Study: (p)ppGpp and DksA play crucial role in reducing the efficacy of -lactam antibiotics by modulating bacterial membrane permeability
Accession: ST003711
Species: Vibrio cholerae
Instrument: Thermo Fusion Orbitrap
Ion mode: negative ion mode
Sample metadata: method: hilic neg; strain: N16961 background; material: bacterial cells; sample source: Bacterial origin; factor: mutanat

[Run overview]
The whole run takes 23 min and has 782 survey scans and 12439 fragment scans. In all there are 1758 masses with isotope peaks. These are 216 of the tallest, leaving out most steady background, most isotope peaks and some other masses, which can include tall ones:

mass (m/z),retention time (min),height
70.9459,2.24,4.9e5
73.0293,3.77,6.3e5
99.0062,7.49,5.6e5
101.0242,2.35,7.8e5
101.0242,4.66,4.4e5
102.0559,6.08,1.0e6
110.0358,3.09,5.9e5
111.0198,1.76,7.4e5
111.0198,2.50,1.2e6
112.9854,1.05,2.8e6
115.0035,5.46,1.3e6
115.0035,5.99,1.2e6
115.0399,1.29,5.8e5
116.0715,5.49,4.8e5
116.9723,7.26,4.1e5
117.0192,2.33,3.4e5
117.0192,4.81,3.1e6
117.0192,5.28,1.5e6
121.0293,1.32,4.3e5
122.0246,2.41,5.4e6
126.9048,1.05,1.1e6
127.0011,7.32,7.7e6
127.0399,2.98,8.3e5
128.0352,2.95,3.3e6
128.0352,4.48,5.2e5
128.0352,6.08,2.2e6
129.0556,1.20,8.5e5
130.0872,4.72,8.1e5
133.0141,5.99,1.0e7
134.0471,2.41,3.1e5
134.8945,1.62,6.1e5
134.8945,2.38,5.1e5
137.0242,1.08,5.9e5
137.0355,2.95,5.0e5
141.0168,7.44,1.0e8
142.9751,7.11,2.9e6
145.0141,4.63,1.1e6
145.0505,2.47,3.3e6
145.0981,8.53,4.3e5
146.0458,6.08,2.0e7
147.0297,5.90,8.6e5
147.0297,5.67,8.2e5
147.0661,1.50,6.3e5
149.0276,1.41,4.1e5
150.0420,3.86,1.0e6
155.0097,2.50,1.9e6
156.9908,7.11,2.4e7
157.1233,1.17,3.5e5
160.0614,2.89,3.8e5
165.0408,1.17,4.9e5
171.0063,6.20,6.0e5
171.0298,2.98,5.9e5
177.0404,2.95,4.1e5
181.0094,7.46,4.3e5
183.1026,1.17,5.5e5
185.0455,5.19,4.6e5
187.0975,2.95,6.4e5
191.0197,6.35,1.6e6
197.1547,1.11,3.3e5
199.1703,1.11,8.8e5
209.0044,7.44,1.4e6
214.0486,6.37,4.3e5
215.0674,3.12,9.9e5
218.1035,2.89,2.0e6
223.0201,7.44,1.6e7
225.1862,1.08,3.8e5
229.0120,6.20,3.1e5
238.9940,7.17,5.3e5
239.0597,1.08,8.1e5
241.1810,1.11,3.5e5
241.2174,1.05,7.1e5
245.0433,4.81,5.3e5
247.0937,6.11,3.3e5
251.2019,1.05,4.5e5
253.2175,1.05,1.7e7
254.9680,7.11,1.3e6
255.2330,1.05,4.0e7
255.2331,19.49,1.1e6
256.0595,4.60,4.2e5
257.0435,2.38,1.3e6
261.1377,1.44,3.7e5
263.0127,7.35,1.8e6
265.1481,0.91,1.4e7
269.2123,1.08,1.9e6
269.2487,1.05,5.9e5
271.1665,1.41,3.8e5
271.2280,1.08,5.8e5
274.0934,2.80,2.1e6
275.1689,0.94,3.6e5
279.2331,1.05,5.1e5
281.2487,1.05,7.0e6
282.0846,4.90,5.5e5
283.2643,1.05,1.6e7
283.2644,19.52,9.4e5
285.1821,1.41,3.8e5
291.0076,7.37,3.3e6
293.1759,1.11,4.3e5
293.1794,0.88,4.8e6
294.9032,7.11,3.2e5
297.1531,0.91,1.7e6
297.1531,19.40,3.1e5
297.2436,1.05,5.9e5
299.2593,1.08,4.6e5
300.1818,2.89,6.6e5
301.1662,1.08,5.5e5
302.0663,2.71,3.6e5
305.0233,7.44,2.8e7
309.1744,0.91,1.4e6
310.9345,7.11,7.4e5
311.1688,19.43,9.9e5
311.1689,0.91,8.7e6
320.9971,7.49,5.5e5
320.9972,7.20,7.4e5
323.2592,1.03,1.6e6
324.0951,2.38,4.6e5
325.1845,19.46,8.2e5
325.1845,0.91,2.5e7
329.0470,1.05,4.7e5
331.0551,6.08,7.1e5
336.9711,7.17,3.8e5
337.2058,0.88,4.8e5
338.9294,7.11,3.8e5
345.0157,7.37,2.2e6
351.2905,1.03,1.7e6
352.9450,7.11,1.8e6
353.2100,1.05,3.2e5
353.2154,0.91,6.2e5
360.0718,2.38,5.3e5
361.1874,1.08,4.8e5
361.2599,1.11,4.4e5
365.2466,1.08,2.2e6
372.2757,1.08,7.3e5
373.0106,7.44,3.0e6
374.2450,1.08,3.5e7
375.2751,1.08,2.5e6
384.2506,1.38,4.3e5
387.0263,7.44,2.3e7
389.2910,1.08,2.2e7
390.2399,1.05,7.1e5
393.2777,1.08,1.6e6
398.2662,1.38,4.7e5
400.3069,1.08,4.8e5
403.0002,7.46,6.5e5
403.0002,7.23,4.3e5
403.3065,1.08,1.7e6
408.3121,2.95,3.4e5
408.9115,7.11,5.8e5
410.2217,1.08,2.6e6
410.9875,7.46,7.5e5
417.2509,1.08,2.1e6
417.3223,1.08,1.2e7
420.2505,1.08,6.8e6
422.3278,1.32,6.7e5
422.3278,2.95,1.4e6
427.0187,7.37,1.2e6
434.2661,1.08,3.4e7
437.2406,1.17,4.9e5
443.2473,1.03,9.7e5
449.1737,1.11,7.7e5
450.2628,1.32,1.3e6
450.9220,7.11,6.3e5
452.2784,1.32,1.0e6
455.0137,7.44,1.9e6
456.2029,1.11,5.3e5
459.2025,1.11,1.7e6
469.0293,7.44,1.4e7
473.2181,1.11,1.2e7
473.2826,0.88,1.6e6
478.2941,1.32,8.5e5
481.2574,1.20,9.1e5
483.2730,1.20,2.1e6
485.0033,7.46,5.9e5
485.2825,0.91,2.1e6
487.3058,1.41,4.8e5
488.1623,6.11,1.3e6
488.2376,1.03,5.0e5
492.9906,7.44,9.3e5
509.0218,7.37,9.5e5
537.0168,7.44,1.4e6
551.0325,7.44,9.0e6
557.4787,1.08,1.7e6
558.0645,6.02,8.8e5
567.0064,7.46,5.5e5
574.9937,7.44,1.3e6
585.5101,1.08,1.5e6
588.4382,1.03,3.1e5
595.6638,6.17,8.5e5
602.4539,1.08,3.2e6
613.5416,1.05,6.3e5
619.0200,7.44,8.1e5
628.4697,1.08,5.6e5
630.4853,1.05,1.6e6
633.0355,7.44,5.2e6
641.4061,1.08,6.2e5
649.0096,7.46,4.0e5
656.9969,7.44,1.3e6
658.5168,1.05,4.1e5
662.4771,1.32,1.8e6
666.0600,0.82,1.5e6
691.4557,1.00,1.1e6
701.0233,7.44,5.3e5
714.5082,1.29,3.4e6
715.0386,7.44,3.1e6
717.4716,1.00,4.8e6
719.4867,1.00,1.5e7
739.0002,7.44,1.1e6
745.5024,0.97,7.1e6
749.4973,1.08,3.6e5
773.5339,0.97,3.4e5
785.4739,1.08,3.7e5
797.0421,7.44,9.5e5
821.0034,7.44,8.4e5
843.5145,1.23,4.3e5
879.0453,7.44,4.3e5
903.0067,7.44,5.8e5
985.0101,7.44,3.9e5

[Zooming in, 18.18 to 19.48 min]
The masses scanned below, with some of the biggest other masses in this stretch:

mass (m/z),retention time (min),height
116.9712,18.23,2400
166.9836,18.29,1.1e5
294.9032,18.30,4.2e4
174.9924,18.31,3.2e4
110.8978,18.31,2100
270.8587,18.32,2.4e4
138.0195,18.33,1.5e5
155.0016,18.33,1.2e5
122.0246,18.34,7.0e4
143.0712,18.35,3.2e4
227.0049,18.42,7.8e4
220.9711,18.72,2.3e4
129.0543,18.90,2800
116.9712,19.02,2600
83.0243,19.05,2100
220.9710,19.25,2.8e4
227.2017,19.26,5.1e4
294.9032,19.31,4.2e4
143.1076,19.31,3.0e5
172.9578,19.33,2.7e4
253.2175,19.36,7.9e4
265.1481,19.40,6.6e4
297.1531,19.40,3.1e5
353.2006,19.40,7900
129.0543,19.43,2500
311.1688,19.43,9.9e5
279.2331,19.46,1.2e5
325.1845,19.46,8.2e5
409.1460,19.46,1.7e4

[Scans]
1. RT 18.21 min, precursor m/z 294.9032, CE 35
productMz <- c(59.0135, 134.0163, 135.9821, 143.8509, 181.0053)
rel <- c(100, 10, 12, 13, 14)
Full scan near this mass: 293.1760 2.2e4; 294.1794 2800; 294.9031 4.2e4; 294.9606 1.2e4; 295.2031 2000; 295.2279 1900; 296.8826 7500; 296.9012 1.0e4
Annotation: Probably not a sample metabolite as such: salt cluster ion, C4H6O8ClK2-. A better scan would help confirm this.

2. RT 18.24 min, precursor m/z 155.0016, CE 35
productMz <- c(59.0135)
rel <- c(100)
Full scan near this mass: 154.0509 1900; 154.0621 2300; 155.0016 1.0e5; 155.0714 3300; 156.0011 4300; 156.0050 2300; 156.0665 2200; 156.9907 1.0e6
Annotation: Tentative composition C3H7O5S-. This spectrum alone may not be enough to confirm it.
Ranked candidates for C3H8O5S [M-H]-: LLQ, O=S(=O)(O)CC(O)CO: 45%; 2,2-dihydroxypropane-1-sulfonic acid, CC(O)(O)CS(=O)(=O)O: 3%; something else: 52%

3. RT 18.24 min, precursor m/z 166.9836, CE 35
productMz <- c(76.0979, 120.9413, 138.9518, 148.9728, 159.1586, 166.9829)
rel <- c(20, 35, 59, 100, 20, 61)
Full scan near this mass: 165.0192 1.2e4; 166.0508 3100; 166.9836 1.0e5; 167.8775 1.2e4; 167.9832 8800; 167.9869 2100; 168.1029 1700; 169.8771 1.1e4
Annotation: Reads as inorganic or metal-containing ion.

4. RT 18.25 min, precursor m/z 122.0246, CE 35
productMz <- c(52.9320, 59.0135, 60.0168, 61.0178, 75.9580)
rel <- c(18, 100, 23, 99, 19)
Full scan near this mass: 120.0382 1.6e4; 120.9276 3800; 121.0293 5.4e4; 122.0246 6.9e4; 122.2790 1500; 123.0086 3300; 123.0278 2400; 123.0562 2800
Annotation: Ion formula C6H4NO2-; adduct and structure open. A better scan would help confirm this.

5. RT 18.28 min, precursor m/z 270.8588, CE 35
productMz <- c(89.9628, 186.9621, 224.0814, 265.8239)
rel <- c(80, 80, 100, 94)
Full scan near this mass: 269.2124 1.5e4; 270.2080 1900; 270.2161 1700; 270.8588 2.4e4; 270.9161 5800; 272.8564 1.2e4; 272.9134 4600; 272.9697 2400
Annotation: Reads as inorganic or metal-containing ion.

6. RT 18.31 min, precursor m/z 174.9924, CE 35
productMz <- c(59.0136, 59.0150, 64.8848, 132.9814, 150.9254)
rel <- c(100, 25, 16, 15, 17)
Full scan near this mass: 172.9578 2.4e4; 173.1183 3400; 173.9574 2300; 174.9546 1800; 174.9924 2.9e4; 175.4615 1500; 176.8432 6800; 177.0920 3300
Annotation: Losses from the precursor: C2H2O to 132.9814. No formula scored well. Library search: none.

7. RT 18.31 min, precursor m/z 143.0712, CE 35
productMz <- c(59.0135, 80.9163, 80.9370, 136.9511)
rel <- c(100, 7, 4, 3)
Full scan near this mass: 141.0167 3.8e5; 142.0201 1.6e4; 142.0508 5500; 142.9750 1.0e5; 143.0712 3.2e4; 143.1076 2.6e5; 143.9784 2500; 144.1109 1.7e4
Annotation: Ion C7H11O3-, likely [M-H]- of C7H12O3; structure open. The spectrum may be mixed.

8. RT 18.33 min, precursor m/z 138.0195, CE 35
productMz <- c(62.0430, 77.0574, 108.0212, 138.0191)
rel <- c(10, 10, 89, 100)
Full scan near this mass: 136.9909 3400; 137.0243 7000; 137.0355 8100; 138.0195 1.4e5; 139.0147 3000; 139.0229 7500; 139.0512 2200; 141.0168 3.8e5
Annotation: Ion C6H4NO3-, likely [M-H]- of C6H5NO3; structure open.

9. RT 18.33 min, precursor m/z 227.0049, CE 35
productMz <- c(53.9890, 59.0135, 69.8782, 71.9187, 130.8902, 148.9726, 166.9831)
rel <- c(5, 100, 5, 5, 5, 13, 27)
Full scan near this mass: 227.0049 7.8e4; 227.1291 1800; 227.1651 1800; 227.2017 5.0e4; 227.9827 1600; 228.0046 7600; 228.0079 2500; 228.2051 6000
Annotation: Losses from the precursor: C2H4O2 to 166.9831. No formula scored well. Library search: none.

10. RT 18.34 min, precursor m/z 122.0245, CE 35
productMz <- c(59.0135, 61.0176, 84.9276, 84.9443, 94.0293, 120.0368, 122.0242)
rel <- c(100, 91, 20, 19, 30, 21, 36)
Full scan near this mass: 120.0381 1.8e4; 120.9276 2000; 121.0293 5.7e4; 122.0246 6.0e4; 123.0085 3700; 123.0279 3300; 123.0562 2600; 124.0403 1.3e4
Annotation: Losses from the precursor: CO to 94.0293. Ion C6H4NO2-, likely [M-H]- of C6H5NO2; structure open.

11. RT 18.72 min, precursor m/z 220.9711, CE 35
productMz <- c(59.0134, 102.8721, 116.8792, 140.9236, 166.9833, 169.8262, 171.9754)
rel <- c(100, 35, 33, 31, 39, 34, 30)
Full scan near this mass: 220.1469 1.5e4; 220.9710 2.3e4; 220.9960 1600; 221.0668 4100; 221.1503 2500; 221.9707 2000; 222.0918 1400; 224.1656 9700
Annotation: Reads as inorganic or metal-containing ion.

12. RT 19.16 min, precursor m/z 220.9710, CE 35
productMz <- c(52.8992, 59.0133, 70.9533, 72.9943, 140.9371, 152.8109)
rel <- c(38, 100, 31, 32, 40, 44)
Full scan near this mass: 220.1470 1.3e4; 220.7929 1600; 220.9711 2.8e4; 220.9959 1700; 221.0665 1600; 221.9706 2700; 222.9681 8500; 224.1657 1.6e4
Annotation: Reads as inorganic or metal-containing ion.

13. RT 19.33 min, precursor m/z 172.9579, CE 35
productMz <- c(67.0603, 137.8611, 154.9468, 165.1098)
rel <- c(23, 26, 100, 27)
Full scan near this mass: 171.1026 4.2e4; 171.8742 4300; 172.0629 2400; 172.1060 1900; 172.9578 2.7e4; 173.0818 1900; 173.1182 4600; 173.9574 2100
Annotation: Reads as inorganic or metal-containing ion.

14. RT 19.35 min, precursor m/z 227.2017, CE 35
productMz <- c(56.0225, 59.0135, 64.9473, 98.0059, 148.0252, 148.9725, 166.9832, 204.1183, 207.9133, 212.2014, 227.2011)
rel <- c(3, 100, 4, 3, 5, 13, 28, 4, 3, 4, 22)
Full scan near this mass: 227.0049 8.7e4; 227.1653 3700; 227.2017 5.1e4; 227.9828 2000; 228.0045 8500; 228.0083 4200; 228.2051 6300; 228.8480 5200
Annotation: Ion C14H27O2-, likely [M-H]- of C14H28O2; structure open. Likely class: Fatty Acyls. A better scan would help confirm this. The spectrum may be mixed.
Ranked candidates for C14H28O2 [M-H]-: Myristic acid, CCCCCCCCCCCCCC(=O)O: 26%; Dodecyl acetate, CCCCCCCCCCCCOC(C)=O: 11%; something else: 63%

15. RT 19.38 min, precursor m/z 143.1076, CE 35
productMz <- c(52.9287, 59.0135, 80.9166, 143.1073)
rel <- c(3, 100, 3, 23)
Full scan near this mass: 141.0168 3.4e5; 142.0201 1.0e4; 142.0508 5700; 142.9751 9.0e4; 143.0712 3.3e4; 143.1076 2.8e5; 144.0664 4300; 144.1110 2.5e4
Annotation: Ion C8H15O2-, likely [M-H]- of C8H16O2; structure open.
Ranked candidates for C8H16O2 [M-H]-: Hexyl acetate, CCCCCCOC(C)=O: 15%; octanoate, CCCCCCCC(=O)O: 10%; something else: 75%

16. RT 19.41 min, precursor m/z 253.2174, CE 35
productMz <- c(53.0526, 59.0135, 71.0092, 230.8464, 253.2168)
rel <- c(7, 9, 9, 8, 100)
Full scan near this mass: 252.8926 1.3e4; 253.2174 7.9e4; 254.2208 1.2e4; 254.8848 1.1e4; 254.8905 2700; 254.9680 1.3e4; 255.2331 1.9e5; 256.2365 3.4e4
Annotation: Ion C16H29O2-, likely [M-H]- of C16H30O2; structure open.

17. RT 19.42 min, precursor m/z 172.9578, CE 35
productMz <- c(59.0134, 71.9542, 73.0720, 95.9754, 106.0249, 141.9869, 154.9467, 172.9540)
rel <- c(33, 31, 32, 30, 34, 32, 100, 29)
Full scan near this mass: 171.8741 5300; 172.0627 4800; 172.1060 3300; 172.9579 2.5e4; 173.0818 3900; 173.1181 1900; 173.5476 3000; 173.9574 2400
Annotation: Reads as inorganic or metal-containing ion.

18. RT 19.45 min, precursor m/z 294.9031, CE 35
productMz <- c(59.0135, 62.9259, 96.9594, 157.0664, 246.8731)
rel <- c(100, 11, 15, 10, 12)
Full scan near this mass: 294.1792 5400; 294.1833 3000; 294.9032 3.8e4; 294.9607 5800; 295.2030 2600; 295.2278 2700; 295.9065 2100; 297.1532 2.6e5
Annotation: Probably not a sample metabolite as such: salt cluster ion, C4H6O8ClK2-. A better scan would help confirm this.

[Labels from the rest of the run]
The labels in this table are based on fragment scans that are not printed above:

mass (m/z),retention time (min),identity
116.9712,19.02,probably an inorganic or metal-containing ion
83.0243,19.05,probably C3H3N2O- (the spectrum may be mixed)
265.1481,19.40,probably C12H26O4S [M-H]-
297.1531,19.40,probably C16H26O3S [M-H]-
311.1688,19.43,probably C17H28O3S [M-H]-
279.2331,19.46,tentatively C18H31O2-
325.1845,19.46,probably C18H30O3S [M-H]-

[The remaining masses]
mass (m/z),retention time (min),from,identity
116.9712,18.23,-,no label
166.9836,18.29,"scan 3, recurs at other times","probably an inorganic or metal-containing ion (perhaps background, or a peak's tail)"
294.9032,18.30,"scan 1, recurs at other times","probably a salt cluster ion (perhaps background, or a peak's tail)"
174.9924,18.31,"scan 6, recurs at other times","no label (perhaps background, or a peak's tail)"
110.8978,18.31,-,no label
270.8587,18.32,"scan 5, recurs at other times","probably an inorganic or metal-containing ion (perhaps background, or a peak's tail)"
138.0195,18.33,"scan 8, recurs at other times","probably C6H5NO3 [M-H]- (perhaps background, or a peak's tail)"
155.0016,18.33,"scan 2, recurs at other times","tentatively C3H7O5S- (perhaps background, or a peak's tail)"
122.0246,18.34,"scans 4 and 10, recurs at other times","probably C6H5NO2 [M-H]- (perhaps background, or a peak's tail)"
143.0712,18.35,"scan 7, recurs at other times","probably C7H12O3 [M-H]- (the spectrum may be mixed) (perhaps background, or a peak's tail)"
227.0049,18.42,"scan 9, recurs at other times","no label (perhaps background, or a peak's tail)"
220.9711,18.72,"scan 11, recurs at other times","probably an inorganic or metal-containing ion (perhaps background, or a peak's tail)"
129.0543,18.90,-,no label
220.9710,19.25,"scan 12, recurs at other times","probably an inorganic or metal-containing ion (perhaps background, or a peak's tail)"
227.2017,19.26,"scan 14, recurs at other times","probably C14H28O2 [M-H]- (the spectrum may be mixed) (perhaps background, or a peak's tail)"
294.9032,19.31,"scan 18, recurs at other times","probably a salt cluster ion (perhaps background, or a peak's tail)"
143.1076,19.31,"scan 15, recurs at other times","probably C8H16O2 [M-H]- (perhaps background, or a peak's tail)"
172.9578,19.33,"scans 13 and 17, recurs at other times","probably an inorganic or metal-containing ion (perhaps background, or a peak's tail)"
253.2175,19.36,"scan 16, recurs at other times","probably C16H30O2 [M-H]- (perhaps background, or a peak's tail)"
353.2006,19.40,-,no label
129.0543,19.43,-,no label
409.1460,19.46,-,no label